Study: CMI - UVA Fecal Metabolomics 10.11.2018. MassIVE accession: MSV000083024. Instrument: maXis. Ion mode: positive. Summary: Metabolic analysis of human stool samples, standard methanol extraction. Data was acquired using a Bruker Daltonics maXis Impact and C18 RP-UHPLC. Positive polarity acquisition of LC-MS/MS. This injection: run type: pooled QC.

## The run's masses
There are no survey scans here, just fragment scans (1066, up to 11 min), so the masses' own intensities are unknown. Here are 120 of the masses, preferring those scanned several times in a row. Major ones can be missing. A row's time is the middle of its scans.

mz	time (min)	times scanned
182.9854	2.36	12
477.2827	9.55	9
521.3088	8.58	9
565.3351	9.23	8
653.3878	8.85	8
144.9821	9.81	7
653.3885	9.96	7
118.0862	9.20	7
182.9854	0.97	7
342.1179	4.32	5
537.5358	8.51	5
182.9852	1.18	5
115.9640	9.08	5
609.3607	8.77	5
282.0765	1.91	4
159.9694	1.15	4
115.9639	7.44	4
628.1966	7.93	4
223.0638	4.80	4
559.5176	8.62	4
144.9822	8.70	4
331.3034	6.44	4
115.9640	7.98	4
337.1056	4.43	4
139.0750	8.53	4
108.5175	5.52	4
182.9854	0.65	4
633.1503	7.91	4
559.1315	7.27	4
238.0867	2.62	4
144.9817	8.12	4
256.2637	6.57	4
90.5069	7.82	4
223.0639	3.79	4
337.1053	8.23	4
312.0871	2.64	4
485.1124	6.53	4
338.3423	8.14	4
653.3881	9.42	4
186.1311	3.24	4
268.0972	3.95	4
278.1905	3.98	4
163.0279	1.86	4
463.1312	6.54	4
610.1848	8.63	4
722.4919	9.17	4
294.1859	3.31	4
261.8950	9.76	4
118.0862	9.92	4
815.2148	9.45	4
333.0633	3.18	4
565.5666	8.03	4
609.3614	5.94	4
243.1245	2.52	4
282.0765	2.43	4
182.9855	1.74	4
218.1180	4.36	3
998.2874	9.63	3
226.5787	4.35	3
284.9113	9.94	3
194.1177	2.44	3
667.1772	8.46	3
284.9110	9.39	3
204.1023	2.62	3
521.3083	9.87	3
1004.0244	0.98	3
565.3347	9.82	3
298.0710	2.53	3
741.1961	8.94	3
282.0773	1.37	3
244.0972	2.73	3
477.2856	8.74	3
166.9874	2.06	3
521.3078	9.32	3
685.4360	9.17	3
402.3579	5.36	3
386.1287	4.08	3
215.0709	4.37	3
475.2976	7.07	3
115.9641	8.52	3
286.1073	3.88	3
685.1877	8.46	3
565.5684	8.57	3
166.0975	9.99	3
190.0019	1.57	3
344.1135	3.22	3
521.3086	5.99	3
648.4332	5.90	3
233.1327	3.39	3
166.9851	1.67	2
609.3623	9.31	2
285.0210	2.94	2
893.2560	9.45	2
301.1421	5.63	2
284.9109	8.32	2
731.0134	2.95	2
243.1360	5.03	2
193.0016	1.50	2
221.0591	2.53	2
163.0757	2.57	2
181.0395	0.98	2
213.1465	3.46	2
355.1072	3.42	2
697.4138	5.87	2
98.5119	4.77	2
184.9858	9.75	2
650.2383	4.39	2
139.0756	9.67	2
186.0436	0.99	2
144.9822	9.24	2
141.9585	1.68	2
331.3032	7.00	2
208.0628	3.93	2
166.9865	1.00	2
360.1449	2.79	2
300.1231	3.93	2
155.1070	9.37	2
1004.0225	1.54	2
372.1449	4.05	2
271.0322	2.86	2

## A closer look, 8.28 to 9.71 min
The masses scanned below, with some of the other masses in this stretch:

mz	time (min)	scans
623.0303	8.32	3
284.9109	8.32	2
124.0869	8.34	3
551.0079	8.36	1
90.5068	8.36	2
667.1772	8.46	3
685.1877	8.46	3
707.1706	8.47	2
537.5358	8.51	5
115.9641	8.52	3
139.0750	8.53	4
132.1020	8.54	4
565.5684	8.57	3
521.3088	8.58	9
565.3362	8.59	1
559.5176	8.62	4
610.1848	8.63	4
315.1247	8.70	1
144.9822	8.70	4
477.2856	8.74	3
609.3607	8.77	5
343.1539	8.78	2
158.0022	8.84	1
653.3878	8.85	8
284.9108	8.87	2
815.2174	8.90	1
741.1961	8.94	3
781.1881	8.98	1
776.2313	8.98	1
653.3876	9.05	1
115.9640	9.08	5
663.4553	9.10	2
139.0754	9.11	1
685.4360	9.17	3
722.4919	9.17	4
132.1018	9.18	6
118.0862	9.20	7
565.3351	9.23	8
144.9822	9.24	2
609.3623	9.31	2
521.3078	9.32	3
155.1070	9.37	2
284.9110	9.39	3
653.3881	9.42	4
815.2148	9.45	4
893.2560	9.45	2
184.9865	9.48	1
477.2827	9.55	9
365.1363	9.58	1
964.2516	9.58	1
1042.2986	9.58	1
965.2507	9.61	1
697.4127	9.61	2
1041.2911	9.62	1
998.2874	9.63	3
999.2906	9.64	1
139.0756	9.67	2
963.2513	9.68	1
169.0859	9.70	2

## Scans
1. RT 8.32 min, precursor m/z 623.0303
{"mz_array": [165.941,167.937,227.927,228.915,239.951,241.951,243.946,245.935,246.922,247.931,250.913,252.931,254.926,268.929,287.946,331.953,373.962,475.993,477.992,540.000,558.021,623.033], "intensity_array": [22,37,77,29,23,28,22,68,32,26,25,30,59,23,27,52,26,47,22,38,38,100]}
Unassigned.

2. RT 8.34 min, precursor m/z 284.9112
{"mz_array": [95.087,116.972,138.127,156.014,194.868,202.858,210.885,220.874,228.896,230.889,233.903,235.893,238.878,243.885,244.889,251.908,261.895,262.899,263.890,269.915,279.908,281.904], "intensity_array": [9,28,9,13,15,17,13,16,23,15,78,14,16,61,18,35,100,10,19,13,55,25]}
Likely inorganic or metal-containing ion. A better scan would help confirm this.

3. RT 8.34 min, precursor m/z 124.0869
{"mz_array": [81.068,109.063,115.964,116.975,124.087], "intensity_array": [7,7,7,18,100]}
The ion is C6H10N3+. A better scan would help confirm this.

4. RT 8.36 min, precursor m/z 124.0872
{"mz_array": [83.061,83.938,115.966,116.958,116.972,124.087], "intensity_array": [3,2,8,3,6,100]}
The ion is C6H10N3+. A better scan would help confirm this.

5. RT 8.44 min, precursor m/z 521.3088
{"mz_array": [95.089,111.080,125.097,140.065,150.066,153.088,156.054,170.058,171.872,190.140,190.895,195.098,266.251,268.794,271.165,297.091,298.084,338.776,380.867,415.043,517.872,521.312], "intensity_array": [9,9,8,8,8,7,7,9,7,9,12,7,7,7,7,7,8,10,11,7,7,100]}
By mass alone: 125.097 C8H13O+.

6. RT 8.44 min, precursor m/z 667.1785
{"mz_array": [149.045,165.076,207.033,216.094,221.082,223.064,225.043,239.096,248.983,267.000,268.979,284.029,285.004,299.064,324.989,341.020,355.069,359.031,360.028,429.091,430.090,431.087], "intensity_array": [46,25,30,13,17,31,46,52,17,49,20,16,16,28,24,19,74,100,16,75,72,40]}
Likely siloxane background ion. A better scan would help confirm this.

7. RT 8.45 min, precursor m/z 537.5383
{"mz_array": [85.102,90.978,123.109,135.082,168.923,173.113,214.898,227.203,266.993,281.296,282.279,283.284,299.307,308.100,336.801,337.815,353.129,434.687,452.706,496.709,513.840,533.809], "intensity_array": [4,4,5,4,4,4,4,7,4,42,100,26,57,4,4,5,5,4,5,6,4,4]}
Tentatively N-[2-(hexadecanoylamino)ethyl]hexadecanamide, CCCCCCCCCCCCCCCC(=O)NCCNC(=O)CCCCCCCCCCCCCCC or a related isomer (C34H68N2O2, [M+H]+). Likely class: Fatty Acyls.
Peak assignments: 135.082: C9H11O+; 281.296: C18H37N2+; 282.279: C18H36NO+; 299.307: C18H39N2O+

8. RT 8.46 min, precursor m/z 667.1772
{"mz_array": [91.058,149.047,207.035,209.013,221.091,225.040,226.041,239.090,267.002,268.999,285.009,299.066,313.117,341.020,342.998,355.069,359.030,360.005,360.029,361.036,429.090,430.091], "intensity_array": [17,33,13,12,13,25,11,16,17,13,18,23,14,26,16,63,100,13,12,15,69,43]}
Likely siloxane background ion.

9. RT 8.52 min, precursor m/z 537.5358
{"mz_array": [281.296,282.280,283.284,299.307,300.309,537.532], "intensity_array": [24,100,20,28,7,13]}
Likely formula C34H68N2O2 ([M+H]+, ion C34H69N2O2+). A better scan would help confirm this.
Peak assignments: 281.296: C18H37N2+; 282.280: C18H36NO+; 299.307: C18H39N2O+; 537.532: C34H69N2O2+ (precursor)
Ranked candidates for C34H68N2O2 [M+H]+: N-[2-(hexadecanoylamino)ethyl]hexadecanamide, CCCCCCCCCCCCCCCC(=O)NCCNC(=O)CCCCCCCCCCCCCCC, p=0.22; 2-hexyl-N-[2-(2-hexyldecanoylamino)ethyl]decanamide, CCCCCCCCC(CCCCCC)C(=O)NCCNC(=O)C(CCCCCC)CCCCCCCC, p=0.04; not listed, p=0.74

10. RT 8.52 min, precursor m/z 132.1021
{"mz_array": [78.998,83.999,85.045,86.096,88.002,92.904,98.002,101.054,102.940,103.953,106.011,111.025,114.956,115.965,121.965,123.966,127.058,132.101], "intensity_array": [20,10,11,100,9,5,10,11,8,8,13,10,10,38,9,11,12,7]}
Likely formula C6H13NO2 ([M+H]+, ion C6H14NO2+). Much of the strong signal is not assigned to this ion.

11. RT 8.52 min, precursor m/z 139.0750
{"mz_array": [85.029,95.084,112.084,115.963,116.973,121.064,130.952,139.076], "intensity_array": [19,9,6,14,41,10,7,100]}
The ion is C8H11O2+. A better scan would help confirm this.

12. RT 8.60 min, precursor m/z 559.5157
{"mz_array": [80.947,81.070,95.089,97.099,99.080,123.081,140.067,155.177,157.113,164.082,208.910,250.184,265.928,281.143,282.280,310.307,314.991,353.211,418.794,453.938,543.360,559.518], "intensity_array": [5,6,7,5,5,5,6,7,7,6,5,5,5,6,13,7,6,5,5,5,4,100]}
By mass alone: 123.081 C8H11O+, 81.070 C6H9+.

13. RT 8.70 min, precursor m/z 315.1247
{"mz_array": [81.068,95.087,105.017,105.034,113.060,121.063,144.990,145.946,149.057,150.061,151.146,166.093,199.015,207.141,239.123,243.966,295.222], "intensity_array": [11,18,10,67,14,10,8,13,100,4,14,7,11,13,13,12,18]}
Best ion formula, uncertain: C18H19O5+. Much of the strong signal is not assigned to this ion.

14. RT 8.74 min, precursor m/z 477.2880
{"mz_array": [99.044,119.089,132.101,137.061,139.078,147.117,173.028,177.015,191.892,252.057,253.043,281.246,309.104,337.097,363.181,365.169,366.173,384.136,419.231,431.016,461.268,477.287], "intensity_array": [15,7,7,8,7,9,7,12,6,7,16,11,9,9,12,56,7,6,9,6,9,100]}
By mass alone: 147.117 C11H15+.

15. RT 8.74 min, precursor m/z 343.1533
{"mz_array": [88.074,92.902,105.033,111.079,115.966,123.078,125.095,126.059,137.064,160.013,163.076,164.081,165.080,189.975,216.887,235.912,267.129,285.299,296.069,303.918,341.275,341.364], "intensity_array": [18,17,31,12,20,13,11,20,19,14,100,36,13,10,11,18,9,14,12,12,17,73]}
The ion is C20H23O5+. A better scan would help confirm this. Much of the strong signal is not assigned to this ion.

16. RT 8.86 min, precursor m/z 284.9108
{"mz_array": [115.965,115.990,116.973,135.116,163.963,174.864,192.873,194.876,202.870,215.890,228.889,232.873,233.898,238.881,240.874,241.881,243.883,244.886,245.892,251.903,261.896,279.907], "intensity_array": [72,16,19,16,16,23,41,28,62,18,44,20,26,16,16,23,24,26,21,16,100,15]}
Likely inorganic or metal-containing ion. A better scan would help confirm this.

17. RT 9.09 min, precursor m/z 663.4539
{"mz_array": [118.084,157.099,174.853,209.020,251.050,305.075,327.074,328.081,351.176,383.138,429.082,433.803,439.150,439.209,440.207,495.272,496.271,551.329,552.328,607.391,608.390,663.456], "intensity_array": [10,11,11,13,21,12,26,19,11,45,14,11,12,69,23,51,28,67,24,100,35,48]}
Likely formula C42H63O4P ([M+H]+, ion C42H64O4P+).

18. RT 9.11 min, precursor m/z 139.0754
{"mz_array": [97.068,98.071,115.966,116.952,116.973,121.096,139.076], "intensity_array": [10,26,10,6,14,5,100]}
Likely formula C8H10O2 ([M+H]+, ion C8H11O2+).

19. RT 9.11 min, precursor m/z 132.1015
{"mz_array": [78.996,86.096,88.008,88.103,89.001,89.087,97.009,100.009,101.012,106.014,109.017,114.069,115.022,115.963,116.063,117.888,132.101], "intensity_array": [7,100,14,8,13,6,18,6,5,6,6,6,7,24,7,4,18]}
Likely formula C6H13NO2 ([M+H]+, ion C6H14NO2+). Likely class: Carboxylic acids and derivatives.
Peak assignments: 86.096: C5H12N+ (CH2O2 lost); 132.101: C6H14NO2+ (precursor)
Ranked candidates for C6H13NO2 [M+H]+: Leucine, CC(C)CC(N)C(=O)O, p=0.13; Isoleucine, CCC(C)C(N)C(=O)O, p=0.06; Norleucine, CCCCC(N)C(=O)O, p=0.04; not listed, p=0.77

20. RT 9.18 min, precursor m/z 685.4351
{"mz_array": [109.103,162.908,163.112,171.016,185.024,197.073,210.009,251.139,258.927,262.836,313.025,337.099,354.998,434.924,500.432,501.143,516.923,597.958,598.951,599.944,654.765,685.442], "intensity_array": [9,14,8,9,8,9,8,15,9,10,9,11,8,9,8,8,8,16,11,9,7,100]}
Appears at about the same time as scan 17, and together they fit one molecule, C42H63O4P, as [M+H]+ there and [M+Na]+ here. The ion is then C42H63NaO4P+.

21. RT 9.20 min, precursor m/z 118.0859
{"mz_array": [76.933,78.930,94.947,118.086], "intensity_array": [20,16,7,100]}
Best ion formula, uncertain: C5H12NO2+. A better scan would help confirm this.

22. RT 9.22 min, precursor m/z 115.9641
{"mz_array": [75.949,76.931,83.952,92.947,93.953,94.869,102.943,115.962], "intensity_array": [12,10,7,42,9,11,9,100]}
Likely inorganic or metal-containing ion. A better scan would help confirm this.

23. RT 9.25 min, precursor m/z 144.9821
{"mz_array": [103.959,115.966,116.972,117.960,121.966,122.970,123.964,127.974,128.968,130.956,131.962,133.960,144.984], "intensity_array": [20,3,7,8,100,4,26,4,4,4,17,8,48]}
Likely inorganic or metal-containing ion.

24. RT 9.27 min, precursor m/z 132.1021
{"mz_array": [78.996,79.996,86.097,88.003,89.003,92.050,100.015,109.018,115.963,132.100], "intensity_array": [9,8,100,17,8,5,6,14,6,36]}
Likely formula C6H13NO2 ([M+H]+, ion C6H14NO2+). Likely class: Carboxylic acids and derivatives.
Peak assignments: 86.097: C5H12N+ (CH2O2 lost)
Ranked candidates for C6H13NO2 [M+H]+: Leucine, CC(C)CC(N)C(=O)O, p=0.13; Isoleucine, CCC(C)C(N)C(=O)O, p=0.06; Norleucine, CCCCC(N)C(=O)O, p=0.04; not listed, p=0.77

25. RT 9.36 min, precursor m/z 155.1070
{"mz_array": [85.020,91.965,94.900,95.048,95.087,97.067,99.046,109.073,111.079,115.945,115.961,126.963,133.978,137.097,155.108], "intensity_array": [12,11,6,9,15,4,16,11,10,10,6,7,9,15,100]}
The ion is C9H15O2+. A better scan would help confirm this.

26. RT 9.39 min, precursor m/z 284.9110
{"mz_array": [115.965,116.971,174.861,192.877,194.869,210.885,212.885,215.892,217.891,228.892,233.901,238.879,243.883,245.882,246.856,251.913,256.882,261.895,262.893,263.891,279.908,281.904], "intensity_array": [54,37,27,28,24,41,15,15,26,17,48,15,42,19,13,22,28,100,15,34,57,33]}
Likely inorganic or metal-containing ion.

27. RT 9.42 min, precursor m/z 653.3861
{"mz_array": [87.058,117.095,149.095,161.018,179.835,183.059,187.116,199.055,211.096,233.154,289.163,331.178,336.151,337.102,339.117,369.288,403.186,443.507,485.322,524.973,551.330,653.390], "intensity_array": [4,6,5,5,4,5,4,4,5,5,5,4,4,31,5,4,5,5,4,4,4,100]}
Best ion formula, uncertain: C35H57O11+. A better scan would help confirm this.

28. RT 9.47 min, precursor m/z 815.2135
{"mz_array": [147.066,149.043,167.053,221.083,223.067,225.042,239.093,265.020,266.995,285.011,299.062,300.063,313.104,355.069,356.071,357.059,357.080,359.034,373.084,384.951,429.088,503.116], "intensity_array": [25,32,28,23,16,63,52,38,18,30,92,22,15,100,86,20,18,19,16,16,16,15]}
Likely siloxane background ion.

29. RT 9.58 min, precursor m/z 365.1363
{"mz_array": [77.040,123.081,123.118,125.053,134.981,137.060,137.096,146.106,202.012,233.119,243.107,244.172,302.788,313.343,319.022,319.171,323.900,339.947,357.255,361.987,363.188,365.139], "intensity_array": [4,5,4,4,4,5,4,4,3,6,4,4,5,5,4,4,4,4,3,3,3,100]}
Best ion formula, uncertain: C20H22NaO5+.

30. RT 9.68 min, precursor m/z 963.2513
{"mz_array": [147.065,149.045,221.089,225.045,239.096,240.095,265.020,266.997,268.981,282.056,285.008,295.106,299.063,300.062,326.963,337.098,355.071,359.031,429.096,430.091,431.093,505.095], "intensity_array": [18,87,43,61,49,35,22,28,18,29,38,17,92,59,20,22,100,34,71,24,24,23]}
Likely siloxane background ion. A better scan would help confirm this.

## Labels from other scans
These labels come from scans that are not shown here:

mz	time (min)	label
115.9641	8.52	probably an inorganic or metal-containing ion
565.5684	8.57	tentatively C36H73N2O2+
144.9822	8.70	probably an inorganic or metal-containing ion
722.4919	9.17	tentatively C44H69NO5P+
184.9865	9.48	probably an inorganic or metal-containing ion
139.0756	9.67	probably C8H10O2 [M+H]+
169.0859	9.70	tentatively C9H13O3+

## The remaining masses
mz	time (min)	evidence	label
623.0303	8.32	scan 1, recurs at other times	no label (perhaps background, or a peak's tail)
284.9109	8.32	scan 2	probably an inorganic or metal-containing ion
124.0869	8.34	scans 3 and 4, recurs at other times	probably C6H10N3+ (perhaps background, or a peak's tail)
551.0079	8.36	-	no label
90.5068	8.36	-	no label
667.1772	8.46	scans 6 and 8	probably a siloxane background ion
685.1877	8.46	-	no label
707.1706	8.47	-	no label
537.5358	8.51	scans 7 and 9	tentatively N-[2-(hexadecanoylamino)ethyl]hexadecanamide or an isomer, C34H68N2O2 [M+H]+, usually a lab contaminant
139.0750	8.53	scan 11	probably C8H11O2+
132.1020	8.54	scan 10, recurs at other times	probably C6H13NO2 [M+H]+ (the spectrum may be mixed) (perhaps background, or a peak's tail)
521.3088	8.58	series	probably an ethoxylated polymer, in a series with steps of C2H4O
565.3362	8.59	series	probably an ethoxylated polymer, in a series with steps of C2H4O
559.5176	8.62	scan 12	no label
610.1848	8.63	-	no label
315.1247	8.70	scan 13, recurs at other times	tentatively C18H19O5+ (the spectrum may be mixed) (perhaps background, or a peak's tail)
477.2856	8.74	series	probably an ethoxylated polymer, in a series with steps of C2H4O
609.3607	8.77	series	probably an ethoxylated polymer, in a series with steps of C2H4O
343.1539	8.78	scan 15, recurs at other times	probably C20H23O5+ (the spectrum may be mixed) (perhaps background, or a peak's tail)
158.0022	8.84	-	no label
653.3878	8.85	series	probably an ethoxylated polymer, in a series with steps of C2H4O
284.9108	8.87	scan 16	probably an inorganic or metal-containing ion
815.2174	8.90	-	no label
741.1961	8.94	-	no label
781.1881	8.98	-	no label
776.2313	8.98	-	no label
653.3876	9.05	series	probably an ethoxylated polymer, in a series with steps of C2H4O
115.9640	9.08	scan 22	probably an inorganic or metal-containing ion
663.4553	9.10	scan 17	probably C42H63O4P [M+H]+
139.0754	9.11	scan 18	probably C8H10O2 [M+H]+
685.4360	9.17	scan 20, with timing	probably [M+Na]+ of the molecule that gives 663.4553 (C42H63O4P)
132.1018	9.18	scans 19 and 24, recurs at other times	probably C6H13NO2 [M+H]+ (perhaps background, or a peak's tail)
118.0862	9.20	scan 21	tentatively C5H12NO2+
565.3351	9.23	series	probably an ethoxylated polymer, in a series with steps of C2H4O
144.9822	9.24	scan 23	probably an inorganic or metal-containing ion
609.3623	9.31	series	probably an ethoxylated polymer, in a series with steps of C2H4O
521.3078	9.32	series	probably an ethoxylated polymer, in a series with steps of C2H4O
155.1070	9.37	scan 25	probably C9H15O2+
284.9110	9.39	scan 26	probably an inorganic or metal-containing ion
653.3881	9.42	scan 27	tentatively C35H57O11+, in a PEG-type series, so probably a contaminant
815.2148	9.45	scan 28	probably a siloxane background ion
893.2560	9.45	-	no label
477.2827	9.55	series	probably an ethoxylated polymer, in a series with steps of C2H4O
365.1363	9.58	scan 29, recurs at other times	tentatively C20H22NaO5+ (perhaps background, or a peak's tail)
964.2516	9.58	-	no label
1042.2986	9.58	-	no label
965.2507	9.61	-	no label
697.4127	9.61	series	probably an ethoxylated polymer, in a series with steps of C2H4O
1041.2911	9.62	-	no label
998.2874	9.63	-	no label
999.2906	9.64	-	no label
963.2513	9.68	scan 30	probably a siloxane background ion

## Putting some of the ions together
- At 9.10 min, 2 masses probably come from one molecule, C42H63O4P: 663.4553 [M+H]+ and 685.4360 [M+Na]+.